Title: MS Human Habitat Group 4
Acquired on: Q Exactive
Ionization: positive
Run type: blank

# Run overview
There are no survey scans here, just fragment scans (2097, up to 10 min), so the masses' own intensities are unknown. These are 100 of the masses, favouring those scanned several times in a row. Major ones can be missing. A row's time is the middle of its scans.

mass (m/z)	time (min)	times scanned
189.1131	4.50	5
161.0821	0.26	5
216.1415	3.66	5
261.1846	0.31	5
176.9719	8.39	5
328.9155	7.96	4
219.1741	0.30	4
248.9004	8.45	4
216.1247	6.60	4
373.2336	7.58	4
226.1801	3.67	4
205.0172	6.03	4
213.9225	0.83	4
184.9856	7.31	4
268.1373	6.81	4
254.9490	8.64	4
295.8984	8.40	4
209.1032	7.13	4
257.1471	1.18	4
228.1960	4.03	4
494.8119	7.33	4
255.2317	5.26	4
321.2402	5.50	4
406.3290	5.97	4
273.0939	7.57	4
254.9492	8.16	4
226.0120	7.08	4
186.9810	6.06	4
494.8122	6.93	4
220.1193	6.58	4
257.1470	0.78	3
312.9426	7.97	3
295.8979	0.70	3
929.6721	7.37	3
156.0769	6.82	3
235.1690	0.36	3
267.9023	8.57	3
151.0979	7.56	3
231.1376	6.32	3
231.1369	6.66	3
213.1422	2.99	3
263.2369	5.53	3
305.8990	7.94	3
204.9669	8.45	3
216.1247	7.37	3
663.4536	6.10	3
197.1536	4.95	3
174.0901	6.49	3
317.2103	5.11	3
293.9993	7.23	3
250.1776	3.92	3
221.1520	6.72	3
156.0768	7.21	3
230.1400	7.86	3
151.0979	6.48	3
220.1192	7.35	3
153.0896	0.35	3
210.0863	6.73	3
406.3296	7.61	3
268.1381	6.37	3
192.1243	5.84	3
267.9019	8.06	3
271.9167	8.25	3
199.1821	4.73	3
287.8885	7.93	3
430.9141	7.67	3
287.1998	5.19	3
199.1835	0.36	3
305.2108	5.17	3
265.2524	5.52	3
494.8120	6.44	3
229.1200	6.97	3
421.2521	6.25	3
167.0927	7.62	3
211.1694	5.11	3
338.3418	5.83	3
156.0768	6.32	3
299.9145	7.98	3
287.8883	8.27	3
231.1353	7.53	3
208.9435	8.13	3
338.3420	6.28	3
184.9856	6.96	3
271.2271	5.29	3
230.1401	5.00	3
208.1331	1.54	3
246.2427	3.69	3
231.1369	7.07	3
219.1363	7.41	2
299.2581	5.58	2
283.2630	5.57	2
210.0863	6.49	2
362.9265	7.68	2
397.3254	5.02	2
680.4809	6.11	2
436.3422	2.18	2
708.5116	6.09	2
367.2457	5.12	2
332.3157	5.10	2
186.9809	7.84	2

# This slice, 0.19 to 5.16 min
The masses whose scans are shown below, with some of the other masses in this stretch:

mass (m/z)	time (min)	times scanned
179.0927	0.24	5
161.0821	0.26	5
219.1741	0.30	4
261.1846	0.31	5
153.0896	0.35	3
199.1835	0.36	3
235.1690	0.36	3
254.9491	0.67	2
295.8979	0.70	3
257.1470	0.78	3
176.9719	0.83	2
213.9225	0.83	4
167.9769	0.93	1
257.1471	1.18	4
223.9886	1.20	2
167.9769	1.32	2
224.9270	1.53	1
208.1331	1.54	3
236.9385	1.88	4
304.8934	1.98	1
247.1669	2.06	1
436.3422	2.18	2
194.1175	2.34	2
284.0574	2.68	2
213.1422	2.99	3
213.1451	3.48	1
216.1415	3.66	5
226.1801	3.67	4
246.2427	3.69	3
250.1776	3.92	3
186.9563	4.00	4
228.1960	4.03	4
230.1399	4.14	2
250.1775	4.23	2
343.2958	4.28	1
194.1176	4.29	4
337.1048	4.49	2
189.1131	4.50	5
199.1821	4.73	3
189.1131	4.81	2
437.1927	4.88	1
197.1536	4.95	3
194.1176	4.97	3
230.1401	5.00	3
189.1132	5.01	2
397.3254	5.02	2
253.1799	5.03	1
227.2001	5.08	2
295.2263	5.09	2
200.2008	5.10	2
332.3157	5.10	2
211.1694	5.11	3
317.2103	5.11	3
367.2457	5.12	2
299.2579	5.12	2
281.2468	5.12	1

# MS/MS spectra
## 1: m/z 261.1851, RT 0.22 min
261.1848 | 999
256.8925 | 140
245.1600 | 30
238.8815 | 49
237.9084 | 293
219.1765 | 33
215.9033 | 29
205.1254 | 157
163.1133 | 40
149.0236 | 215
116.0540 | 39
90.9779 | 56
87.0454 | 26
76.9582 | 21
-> Ion formula probably C17H25O2+. This spectrum alone may not be enough to confirm it.

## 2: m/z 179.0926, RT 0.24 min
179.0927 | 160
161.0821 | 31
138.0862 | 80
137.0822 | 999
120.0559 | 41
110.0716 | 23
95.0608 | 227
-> Composition C8H11N4O+; not identified further. Confidence 1.00.
Assigned peaks:
- 95.0608: C5H7N2+ (loss of C3H4N2O)
- 120.0559: C6H6N3+ (loss of C2H5NO)
- 137.0822: C6H9N4+ (loss of C2H2O)
- 179.0927: precursor

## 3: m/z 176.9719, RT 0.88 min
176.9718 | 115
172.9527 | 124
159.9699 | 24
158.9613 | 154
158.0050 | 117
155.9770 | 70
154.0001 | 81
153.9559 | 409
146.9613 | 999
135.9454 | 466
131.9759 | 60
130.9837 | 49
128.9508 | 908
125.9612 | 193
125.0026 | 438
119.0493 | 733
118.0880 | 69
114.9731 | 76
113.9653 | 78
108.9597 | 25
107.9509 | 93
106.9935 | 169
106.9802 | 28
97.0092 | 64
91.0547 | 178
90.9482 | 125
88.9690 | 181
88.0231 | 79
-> Reads as inorganic or metal-containing ion. Confidence 0.80.

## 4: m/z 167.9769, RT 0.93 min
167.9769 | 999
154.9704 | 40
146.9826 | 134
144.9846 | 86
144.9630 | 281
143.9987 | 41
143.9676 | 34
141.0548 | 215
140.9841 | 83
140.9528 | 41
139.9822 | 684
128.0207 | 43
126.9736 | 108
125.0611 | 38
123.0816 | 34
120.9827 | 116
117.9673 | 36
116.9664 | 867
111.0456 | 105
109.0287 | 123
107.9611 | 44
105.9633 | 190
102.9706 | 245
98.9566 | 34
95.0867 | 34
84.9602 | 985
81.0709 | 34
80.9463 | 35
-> Reads as inorganic or metal-containing ion. Confidence 0.80.

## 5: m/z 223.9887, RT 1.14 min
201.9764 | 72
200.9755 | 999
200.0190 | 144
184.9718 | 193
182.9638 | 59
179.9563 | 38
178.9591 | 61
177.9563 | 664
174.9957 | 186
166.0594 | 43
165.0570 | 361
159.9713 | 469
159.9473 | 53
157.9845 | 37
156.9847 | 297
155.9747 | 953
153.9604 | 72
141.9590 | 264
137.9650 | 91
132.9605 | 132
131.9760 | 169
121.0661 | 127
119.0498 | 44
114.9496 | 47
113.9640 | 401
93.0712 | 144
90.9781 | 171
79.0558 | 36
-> Reads as inorganic or metal-containing ion. Confidence 0.80.

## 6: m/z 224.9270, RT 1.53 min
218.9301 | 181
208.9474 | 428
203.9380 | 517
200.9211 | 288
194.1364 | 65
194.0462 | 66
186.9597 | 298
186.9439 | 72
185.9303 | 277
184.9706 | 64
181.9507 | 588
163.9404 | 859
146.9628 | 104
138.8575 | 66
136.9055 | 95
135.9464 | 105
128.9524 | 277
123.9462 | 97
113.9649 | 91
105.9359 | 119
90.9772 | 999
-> Reads as inorganic or metal-containing ion. Confidence 0.80.

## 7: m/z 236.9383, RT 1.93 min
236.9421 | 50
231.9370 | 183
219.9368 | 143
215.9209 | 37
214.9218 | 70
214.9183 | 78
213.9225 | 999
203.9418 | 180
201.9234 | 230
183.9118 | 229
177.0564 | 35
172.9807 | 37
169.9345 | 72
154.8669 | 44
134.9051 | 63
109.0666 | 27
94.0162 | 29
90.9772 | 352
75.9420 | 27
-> Reads as inorganic or metal-containing ion. Confidence 0.80.

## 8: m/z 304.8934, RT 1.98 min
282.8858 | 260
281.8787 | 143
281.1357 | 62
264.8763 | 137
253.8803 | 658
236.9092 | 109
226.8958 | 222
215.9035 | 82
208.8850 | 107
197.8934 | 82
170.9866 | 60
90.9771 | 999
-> Reads as inorganic or metal-containing ion. Confidence 0.80.

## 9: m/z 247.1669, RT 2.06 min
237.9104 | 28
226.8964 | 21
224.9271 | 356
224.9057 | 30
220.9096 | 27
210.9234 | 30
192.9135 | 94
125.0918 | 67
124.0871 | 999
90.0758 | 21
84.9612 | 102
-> Ion formula probably C12H19N6+. Confidence 0.68.
Assigned peaks:
- 124.0871: C6H10N3+ (loss of C6H9N3)

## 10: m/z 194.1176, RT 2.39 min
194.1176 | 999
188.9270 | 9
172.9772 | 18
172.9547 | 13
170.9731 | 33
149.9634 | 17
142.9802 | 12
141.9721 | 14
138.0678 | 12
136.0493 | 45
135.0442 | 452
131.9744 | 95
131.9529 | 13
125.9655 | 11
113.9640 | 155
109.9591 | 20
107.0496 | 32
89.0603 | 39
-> Ion formula probably C11H16NO2+. Confidence 0.85.
Assigned peaks:
- 107.0496: C7H7O+ (loss of C4H9NO)
- 135.0442: C8H7O2+ (loss of C3H9N)
- 194.1176: precursor
Possible structures for C11H16NO2 [M]+ (probability):
- (4-carboxyphenyl)methyl-trimethylazanium, C[N+](C)(C)Cc1ccc(C(=O)O)cc1 (0.12)
- none of these (0.88)

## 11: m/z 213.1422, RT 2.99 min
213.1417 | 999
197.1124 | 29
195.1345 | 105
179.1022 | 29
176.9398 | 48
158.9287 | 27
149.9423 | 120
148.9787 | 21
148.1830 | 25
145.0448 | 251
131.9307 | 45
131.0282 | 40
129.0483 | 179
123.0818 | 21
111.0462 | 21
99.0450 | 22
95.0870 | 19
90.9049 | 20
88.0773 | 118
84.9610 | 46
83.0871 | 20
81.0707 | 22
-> Low-mass fragments fit 81.0707 C6H9+. No formula scored well. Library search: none.

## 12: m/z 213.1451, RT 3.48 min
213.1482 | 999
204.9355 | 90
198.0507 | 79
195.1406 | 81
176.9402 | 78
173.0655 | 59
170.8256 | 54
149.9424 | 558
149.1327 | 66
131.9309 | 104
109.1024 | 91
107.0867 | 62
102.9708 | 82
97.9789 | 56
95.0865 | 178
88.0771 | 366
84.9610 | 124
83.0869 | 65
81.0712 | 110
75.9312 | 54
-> No formula scored well. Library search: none.

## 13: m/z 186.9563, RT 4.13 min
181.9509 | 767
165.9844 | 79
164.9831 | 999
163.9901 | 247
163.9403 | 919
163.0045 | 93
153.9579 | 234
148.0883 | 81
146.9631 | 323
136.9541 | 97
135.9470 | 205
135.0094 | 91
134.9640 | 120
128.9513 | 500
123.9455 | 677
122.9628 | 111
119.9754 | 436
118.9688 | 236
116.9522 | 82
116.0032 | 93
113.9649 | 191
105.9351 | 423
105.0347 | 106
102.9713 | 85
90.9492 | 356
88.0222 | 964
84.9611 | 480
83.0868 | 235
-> Reads as inorganic or metal-containing ion. Confidence 0.80.

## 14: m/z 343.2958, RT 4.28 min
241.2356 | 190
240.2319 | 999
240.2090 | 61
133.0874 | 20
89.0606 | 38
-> Composition C19H39N2O3+; not identified further. Confidence 1.00. Likely class: Carboxylic acids and derivatives.
Assigned peaks:
- 240.2319: C15H30NO+ (loss of C4H9NO2)

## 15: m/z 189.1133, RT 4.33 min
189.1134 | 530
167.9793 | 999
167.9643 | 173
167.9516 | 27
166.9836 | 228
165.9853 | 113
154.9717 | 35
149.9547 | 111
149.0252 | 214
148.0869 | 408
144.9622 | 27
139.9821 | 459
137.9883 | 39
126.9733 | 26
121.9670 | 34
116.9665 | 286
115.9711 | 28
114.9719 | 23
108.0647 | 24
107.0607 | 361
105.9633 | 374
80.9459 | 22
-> Ion formula probably C10H13N4+. Possibly formed in the source. Some main peaks are unassigned, so the spectrum may be mixed.

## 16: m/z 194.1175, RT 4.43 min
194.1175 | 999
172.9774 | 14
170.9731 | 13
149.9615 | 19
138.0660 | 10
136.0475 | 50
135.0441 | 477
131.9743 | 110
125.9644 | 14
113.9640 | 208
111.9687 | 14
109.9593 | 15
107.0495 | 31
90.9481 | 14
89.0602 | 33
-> Ion formula probably C11H16NO2+. Confidence 0.85.
Assigned peaks:
- 107.0495: C7H7O+ (loss of C4H9NO)
- 135.0441: C8H7O2+ (loss of C3H9N)
- 194.1175: precursor
Possible structures for C11H16NO2 [M]+ (probability):
- (4-carboxyphenyl)methyl-trimethylazanium, C[N+](C)(C)Cc1ccc(C(=O)O)cc1 (0.12)
- none of these (0.88)

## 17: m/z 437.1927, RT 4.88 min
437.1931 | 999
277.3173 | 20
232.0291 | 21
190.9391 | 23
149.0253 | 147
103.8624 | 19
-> Ion formula probably C21H34KO7+. A better scan would help confirm this.

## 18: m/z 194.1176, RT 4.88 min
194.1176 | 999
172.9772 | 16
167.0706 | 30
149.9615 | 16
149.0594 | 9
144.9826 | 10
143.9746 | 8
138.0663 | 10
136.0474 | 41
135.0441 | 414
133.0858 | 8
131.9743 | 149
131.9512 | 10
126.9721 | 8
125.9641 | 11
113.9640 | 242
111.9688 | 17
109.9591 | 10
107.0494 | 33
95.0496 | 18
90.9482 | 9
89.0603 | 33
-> Ion formula probably C11H16NO2+. Confidence 0.85.
Assigned peaks:
- 95.0496: C6H7O+ (loss of C5H9NO)
- 107.0494: C7H7O+ (loss of C4H9NO)
- 135.0441: C8H7O2+ (loss of C3H9N)
- 194.1176: precursor
Possible structures for C11H16NO2 [M]+ (probability):
- (4-carboxyphenyl)methyl-trimethylazanium, C[N+](C)(C)Cc1ccc(C(=O)O)cc1 (0.12)
- none of these (0.88)

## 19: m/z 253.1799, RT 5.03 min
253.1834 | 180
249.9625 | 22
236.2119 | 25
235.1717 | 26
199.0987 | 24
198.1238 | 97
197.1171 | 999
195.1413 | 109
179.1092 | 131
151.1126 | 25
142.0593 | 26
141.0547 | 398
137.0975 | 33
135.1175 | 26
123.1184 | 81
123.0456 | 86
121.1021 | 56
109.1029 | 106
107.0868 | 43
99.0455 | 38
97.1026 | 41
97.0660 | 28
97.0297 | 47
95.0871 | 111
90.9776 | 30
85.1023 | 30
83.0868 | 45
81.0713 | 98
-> Ion C15H25O3+, likely [M+H]+ of C15H24O3; structure open. A better scan would help confirm this. Confidence 0.72.
Assigned peaks:
- 83.0868: C6H11+ (loss of C9H14O3)
- 97.0297: C5H5O2+ (loss of C10H20O)
- 107.0868: C8H11+ (loss of C7H14O3)
- 121.1021: C9H13+ (loss of C6H12O3)
- 141.0547: C7H9O3+ (loss of C8H16)
- 197.1171: C11H17O3+ (loss of C4H8)
- 253.1834: precursor

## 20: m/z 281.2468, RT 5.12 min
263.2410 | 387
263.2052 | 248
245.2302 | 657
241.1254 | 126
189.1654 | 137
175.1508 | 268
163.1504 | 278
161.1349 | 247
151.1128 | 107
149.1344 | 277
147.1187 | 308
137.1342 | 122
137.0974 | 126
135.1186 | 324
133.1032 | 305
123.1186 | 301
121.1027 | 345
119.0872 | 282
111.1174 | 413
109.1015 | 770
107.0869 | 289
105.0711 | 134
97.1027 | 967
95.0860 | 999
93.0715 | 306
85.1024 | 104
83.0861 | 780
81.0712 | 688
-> Composition C18H33O2+; not identified further. A better scan would help confirm this.

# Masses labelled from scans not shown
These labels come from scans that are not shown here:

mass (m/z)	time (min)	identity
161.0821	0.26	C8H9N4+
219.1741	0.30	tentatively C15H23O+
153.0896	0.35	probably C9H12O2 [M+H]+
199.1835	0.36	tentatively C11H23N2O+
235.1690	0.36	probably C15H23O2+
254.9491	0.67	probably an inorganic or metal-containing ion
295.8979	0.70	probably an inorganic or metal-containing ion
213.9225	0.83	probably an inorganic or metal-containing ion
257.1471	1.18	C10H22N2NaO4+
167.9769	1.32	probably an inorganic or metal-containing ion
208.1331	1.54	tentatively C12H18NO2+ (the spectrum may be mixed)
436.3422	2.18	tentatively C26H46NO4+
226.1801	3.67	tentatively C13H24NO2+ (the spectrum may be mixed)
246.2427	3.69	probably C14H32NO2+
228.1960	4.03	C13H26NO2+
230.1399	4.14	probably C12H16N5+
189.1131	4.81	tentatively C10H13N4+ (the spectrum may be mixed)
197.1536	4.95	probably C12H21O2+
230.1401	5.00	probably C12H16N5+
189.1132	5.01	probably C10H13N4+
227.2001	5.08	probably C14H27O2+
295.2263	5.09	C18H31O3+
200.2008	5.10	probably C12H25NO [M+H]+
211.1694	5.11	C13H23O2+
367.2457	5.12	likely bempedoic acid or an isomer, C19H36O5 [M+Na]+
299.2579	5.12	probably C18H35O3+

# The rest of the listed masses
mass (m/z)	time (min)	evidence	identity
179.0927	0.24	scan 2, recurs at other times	C8H11N4O+ (perhaps background, or a peak's tail)
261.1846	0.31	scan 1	tentatively C17H25O2+
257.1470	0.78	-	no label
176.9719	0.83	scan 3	probably an inorganic or metal-containing ion
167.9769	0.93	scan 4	probably an inorganic or metal-containing ion
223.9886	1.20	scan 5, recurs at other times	probably an inorganic or metal-containing ion (perhaps background, or a peak's tail)
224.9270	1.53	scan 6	probably an inorganic or metal-containing ion
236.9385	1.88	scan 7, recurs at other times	probably an inorganic or metal-containing ion (perhaps background, or a peak's tail)
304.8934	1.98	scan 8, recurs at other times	probably an inorganic or metal-containing ion (perhaps background, or a peak's tail)
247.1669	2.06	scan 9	tentatively C12H19N6+
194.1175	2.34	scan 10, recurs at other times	tentatively C11H16NO2+ (perhaps background, or a peak's tail)
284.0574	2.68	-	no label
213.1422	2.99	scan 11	no label
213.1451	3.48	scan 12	no label
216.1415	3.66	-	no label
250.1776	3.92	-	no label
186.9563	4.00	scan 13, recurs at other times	probably an inorganic or metal-containing ion (perhaps background, or a peak's tail)
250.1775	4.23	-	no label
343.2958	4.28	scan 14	C19H39N2O3+
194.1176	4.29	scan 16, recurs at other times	tentatively C11H16NO2+ (perhaps background, or a peak's tail)
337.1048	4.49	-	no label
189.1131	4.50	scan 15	tentatively C10H13N4+ (the spectrum may be mixed)
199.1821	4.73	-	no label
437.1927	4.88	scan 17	tentatively C21H34KO7+
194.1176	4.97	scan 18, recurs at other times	tentatively C11H16NO2+ (perhaps background, or a peak's tail)
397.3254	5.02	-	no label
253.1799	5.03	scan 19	probably C15H24O3 [M+H]+
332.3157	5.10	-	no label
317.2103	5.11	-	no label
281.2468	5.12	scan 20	probably C18H33O2+